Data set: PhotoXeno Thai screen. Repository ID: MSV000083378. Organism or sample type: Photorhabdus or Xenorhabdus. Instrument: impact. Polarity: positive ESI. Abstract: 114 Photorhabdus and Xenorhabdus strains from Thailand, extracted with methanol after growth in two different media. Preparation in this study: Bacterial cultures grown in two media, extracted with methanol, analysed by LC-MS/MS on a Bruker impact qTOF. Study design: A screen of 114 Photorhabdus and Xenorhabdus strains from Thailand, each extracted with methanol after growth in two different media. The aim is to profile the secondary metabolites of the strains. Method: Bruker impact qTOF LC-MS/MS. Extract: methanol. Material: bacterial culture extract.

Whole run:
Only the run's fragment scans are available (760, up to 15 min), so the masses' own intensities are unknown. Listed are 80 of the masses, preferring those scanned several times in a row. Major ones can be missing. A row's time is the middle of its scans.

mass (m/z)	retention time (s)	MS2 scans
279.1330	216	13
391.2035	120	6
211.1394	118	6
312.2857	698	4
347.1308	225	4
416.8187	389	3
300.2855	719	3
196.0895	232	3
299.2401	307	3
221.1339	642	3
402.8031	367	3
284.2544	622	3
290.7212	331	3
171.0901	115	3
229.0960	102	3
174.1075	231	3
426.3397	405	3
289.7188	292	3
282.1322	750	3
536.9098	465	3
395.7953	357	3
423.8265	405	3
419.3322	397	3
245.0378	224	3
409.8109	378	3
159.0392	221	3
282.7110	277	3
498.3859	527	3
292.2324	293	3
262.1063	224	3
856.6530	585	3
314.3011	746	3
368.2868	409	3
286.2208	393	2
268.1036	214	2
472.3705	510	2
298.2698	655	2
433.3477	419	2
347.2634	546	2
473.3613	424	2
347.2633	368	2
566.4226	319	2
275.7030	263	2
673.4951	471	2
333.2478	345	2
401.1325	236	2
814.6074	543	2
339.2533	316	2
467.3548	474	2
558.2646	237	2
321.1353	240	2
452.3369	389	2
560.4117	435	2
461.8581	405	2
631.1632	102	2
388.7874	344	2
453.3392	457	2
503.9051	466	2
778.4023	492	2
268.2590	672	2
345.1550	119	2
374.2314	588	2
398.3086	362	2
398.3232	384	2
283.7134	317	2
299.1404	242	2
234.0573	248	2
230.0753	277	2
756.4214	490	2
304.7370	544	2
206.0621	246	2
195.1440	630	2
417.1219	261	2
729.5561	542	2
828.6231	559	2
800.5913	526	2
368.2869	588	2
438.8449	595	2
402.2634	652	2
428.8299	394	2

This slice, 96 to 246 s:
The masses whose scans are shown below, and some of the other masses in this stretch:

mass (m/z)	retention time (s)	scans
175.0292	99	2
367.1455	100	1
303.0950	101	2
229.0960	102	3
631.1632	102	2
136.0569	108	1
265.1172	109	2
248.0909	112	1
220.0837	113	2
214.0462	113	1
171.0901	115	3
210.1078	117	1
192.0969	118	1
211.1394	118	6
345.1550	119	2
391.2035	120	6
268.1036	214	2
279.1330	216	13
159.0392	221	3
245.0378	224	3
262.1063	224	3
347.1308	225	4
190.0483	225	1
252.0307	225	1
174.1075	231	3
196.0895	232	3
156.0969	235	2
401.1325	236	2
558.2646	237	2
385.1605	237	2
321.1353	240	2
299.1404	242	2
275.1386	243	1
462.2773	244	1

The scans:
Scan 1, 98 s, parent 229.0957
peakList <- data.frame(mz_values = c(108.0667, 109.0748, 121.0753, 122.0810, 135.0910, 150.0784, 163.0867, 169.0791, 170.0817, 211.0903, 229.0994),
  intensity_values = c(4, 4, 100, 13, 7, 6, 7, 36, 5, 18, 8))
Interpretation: Tentative composition C13H13N2O2+.
Peak formulas, by exact mass:
163.0867 = C9H11N2O+ (C4H2O lost)
121.0753 = C7H9N2+ (C6H4O2 lost)
109.0748 = C6H9N2+ (C7H4O2 lost)

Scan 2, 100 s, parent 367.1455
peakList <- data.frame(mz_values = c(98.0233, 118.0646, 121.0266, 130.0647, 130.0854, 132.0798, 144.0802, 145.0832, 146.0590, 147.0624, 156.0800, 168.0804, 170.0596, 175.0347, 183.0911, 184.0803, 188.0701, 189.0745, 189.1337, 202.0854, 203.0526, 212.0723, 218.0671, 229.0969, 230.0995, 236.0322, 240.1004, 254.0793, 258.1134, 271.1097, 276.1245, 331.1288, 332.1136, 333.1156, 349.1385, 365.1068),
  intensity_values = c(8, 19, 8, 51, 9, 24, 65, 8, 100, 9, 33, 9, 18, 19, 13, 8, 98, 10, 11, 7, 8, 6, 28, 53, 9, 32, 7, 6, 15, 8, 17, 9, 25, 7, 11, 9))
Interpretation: Tentatively 1-beta-D-Glucopyranosyl-L-tryptophan, NC(Cc1cn(C2OC(CO)C(O)C(O)C2O)c2ccccc12)C(=O)O (C17H22N2O7, [M+H]+). Class: Nucleoside and nucleotide analogues.
Peak formulas, by exact mass:
349.1385 = C17H21N2O6+ (H2O lost)
332.1136 = C17H18NO6+ (H2O + NH3 lost)
331.1288 = C17H19N2O5+ (2 H2O lost)
276.1245 = C15H18NO4+ (C2H5NO3 lost)
258.1134 = C15H16NO3+ (C2H7NO4 lost)
254.0793 = C15H12NO3+
240.1004 = C15H14NO2+
229.0969 = C13H13N2O2+ (C4H10O5 lost)
203.0526 = C8H11O6+ (C9H12N2O lost)
202.0854 = C12H12NO2+ (C5H11NO5 lost)
188.0701 = C11H10NO2+ (C6H13NO5 lost)
184.0803 = C5H14NO6+ (C12H9NO lost)
183.0911 = C12H11N2+ (C5H12O7 lost)
175.0347 = C5H7N2O5+ (C12H16O2 lost)
170.0596 = C11H8NO+ (C6H15NO6 lost)
168.0804 = C12H10N+ (C5H13NO7 lost)
156.0800 = C11H10N+
146.0590 = C9H8NO+
144.0802 = C10H10N+
132.0798 = C9H10N+
130.0854 = C6H12NO2+
130.0647 = C9H8N+
121.0266 = C7H5O2+
118.0646 = C8H8N+
98.0233 = C4H4NO2+
Ranked candidates for C17H22N2O7 [M+H]+:
0.69 1-beta-D-Glucopyranosyl-L-tryptophan, NC(Cc1cn(C2OC(CO)C(O)C(O)C2O)c2ccccc12)C(=O)O
0.09 Tryptophan 2-C-mannoside, NC(Cc1c(C2OC(CO)C(O)C(O)C2O)[nH]c2ccccc12)C(=O)O
0.22 something else

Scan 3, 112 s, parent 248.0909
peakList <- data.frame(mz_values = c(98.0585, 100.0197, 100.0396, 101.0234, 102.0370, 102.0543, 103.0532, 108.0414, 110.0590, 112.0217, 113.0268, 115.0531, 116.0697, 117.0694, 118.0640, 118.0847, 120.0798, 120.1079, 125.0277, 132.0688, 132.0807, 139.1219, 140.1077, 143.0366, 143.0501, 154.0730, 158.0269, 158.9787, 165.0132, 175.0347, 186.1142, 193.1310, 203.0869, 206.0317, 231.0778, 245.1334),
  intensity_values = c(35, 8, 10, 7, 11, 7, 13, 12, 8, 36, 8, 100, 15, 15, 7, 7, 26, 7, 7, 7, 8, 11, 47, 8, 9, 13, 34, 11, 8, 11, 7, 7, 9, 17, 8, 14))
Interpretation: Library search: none. Tentative formulas, best first: C10H18NO4S+, score 0.12. By mass alone: 118.0847 C5H12NO2+, 116.0697 C5H10NO2+, 102.0543 C4H8NO2+, 100.0396 C4H6NO2+.

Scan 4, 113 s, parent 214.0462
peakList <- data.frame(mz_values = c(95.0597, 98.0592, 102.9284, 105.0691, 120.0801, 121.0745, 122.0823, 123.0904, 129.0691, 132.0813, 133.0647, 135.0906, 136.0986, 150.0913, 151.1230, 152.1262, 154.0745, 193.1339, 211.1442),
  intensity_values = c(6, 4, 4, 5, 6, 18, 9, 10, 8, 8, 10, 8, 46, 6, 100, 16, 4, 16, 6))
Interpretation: Composition C10H9NNaO3+; not identified further. Another ion of the same compound would help confirm this. Some main peaks are unassigned, so the spectrum may be mixed.

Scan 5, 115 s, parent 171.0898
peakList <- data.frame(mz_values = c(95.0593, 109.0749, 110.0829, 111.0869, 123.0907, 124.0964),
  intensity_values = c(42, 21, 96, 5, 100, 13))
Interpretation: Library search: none. Tentative formulas, best first: C11H11N2+, score 0.89. Top candidate: [M+H]+ of C11H10N2.

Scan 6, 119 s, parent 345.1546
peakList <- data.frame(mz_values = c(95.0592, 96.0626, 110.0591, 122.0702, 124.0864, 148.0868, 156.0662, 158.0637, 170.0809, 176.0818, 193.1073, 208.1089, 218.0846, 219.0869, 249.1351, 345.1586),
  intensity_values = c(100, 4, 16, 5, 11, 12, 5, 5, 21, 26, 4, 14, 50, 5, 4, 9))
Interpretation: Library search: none. Tentative formulas, best first: C17H21N4O4+, score 0.17.

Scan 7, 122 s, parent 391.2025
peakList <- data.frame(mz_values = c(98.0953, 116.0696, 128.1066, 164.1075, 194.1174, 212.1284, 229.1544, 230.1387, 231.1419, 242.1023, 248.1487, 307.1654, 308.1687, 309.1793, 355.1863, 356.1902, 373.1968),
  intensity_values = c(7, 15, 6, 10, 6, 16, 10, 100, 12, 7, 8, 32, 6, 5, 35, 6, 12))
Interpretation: C17H31N2O8+; most likely C17H30N2O8 as [M+H]+. No structure assigned. Class: Carboxylic acids and derivatives.
Peak formulas, by exact mass:
373.1968 = C17H29N2O7+ (H2O lost)
355.1863 = C17H27N2O6+ (2 H2O lost)
309.1793 = C16H25N2O4+
307.1654 = C16H23N2O4+
248.1487 = C11H22NO5+ (C6H9NO3 lost)
242.1023 = C11H16NO5+ (C6H15NO3 lost)
230.1387 = C11H20NO4+ (C6H11NO4 lost)
229.1544 = C11H21N2O3+ (C6H10O5 lost)
212.1284 = C11H18NO3+ (C6H13NO5 lost)
194.1174 = C11H16NO2+ (C6H15NO6 lost)
164.1075 = C10H14NO+
128.1066 = C7H14NO+
116.0696 = C5H10NO2+
98.0953 = C6H12N+
Ranked candidates for C17H30N2O8 [M+H]+:
0.17 CC(C)CC(NCC(=O)C(O)C(O)C(O)CO)C(=O)N1CCCC1C(=O)O (in silico)
0.03 CCC(C)C(NCC(=O)C(O)C(O)C(O)CO)C(=O)N1CCCC1C(=O)O (in silico)
0.80 something else

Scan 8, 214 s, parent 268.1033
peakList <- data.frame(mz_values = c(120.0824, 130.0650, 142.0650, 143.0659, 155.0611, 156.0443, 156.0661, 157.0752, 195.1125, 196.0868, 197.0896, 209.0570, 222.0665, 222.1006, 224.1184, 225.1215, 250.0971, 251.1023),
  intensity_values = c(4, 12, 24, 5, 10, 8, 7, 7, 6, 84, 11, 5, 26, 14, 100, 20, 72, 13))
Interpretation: C15H14N3O2+; most likely C15H13N3O2 as [M+H]+. No structure assigned. Class: Indoles and derivatives.
Peak formulas, by exact mass:
250.0971 = C15H12N3O+ (H2O lost)
224.1184 = C14H14N3+ (CO2 lost)
222.1006 = C14H12N3+ (CH2O2 lost)
196.0868 = C12H10N3+ (C3H4O2 lost)
157.0752 = C10H9N2+ (C5H5NO2 lost)
156.0443 = C10H6NO+ (C5H8N2O lost)
155.0611 = C10H7N2+ (C5H7NO2 lost)
142.0650 = C10H8N+ (C5H6N2O2 lost)
130.0650 = C9H8N+ (C6H6N2O2 lost)
Ranked candidates for C15H13N3O2 [M+H]+:
0.13 O=C(O)c1c(-c2c[nH]c3ccccc23)nc2n1CCC2 (in silico)
0.87 something else

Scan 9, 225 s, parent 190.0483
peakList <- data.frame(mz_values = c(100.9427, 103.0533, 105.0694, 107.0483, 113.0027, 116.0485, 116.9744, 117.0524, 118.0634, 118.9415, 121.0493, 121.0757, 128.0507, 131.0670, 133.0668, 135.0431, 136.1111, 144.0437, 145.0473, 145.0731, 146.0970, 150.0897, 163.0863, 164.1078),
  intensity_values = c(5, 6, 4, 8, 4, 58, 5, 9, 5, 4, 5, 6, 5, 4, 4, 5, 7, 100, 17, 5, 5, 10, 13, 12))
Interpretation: C10H8NO3+; most likely C10H7NO3 as [M+H]+. No structure assigned.
Peak formulas, by exact mass:
144.0437 = C9H6NO+ (CH2O2 lost)
135.0431 = C8H7O2+ (C2HNO lost)
118.0634 = C8H8N+ (C2O3 lost)
116.0485 = C8H6N+ (C2H2O3 lost)
107.0483 = C7H7O+ (C3HNO2 lost)
103.0533 = C8H7+ (C2HNO3 lost)

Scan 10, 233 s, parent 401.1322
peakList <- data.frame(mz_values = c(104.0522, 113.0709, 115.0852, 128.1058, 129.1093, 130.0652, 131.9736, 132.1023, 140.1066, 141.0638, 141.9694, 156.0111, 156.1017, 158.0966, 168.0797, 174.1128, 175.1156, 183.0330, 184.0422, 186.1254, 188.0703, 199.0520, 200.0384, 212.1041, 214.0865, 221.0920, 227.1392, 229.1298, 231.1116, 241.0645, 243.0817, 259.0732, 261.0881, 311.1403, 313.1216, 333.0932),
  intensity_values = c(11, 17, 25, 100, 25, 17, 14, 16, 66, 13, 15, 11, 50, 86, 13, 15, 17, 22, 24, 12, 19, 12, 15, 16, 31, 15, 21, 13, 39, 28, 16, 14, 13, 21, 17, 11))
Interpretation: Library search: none. No formula scored well. By mass alone: 115.0852 C5H11N2O+, 113.0709 C5H9N2O+.

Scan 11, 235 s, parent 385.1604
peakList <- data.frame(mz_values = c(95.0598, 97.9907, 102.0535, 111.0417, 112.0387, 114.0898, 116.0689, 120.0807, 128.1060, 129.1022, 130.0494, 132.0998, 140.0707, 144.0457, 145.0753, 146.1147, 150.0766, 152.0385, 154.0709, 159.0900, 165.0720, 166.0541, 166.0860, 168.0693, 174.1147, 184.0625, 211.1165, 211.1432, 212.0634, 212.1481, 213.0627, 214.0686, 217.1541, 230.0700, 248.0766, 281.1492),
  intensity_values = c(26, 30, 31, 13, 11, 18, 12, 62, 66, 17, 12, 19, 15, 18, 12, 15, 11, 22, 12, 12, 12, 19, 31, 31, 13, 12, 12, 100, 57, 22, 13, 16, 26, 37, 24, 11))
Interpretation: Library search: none. No formula scored well. By mass alone: 116.0689 C5H10NO2+, 102.0535 C4H8NO2+.

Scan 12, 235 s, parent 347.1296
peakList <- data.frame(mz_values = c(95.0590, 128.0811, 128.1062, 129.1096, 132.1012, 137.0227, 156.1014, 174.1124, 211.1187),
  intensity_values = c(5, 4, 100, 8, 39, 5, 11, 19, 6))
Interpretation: C16H19N4O5+; most likely C16H18N4O5 as [M+H]+. No structure assigned. A better scan would help confirm this.
Peak formulas, by exact mass:
211.1187 = C9H15N4O2+ (C7H4O3 lost)
156.1014 = C8H14NO2+ (C8H5N3O3 lost)
137.0227 = C7H5O3+
132.1012 = C6H14NO2+
128.1062 = C7H14NO+
128.0811 = C5H10N3O+
95.0590 = C5H7N2+
Ranked candidates for C16H18N4O5 [M+H]+:
0.22 CC1OC(c2cccc(O)c2O)=NC1C(=O)N(O)CCc1c[nH]cn1
0.16 OPV, CC1ON(CCc2cnc[nH]2)C(=O)C1NC(=O)c1cccc(O)c1O
0.62 something else

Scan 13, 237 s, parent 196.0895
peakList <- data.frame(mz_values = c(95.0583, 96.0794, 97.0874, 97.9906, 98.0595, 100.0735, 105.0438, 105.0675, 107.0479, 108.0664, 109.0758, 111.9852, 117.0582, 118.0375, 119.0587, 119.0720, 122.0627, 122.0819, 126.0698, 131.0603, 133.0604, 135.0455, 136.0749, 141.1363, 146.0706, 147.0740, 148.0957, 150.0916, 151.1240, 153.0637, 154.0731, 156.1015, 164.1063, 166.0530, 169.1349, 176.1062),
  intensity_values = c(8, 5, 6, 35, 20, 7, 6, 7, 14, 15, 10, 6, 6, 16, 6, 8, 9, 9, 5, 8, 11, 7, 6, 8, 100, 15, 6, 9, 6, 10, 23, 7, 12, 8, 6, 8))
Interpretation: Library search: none. No formula scored well.

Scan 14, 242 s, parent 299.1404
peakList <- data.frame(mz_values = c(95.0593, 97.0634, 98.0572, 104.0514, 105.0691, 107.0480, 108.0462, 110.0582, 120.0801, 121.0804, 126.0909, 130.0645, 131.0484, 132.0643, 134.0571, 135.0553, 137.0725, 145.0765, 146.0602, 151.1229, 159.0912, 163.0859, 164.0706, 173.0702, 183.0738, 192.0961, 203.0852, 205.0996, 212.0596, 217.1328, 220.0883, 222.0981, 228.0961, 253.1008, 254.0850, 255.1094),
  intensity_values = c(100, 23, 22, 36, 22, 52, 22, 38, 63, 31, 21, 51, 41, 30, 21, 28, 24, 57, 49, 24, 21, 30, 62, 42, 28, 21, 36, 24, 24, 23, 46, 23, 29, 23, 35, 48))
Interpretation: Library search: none. Tentative formulas, best first: C14H23N2O3S+, score 0.25. Neutral losses: C2H7N to 254.0850, C2H6O to 253.1008. By mass alone: 151.1229 C9H15N2+, 132.0643 C5H10NO3+.

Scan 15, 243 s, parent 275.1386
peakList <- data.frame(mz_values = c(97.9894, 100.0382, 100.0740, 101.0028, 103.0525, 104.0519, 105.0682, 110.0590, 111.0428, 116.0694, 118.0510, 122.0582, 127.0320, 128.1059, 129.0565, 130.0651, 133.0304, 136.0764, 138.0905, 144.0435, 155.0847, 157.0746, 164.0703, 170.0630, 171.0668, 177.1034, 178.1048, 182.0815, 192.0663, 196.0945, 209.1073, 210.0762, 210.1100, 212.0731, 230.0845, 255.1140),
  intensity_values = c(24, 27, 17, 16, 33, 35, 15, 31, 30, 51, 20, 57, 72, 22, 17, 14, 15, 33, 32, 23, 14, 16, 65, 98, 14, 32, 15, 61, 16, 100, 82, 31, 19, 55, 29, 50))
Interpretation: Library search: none. Tentative formulas, best first: C12H23N2O3S+, score 0.10. By mass alone: 116.0694 C5H10NO2+.

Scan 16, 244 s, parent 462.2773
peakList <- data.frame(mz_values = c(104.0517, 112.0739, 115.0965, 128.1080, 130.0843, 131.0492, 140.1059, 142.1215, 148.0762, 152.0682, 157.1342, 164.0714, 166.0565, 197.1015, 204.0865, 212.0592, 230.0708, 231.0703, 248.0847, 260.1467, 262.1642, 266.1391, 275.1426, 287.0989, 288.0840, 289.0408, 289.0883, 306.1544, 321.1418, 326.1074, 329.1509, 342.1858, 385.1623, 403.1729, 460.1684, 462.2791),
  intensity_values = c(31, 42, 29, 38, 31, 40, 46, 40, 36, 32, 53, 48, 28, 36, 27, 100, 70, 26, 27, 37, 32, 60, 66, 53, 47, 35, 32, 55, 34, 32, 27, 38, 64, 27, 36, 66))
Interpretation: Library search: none. No formula scored well. By mass alone: 157.1342 C8H17N2O+, 128.1080 C7H14NO+.

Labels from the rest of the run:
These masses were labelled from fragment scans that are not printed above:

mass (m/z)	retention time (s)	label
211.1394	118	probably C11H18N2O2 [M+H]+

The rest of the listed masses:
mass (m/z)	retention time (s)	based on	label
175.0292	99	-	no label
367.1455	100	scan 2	tentatively 1-beta-D-Glucopyranosyl-L-tryptophan, C17H22N2O7 [M+H]+
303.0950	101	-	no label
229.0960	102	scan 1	tentatively C13H13N2O2+
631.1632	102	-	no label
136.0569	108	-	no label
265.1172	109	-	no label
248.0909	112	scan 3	no label
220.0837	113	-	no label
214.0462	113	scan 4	probably C10H9NNaO3+ (the spectrum may be mixed)
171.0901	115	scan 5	no label
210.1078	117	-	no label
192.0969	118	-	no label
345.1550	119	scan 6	no label
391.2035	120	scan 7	probably C17H30N2O8 [M+H]+
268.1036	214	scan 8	probably C15H13N3O2 [M+H]+
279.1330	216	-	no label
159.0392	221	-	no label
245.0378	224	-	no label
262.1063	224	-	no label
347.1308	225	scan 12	probably C16H18N4O5 [M+H]+
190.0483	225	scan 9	probably C10H7NO3 [M+H]+
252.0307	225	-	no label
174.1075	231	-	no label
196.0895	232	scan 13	no label
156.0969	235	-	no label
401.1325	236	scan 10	no label
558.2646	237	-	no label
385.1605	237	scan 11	no label
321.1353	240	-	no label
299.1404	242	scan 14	no label
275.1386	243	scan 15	no label
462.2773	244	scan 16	no label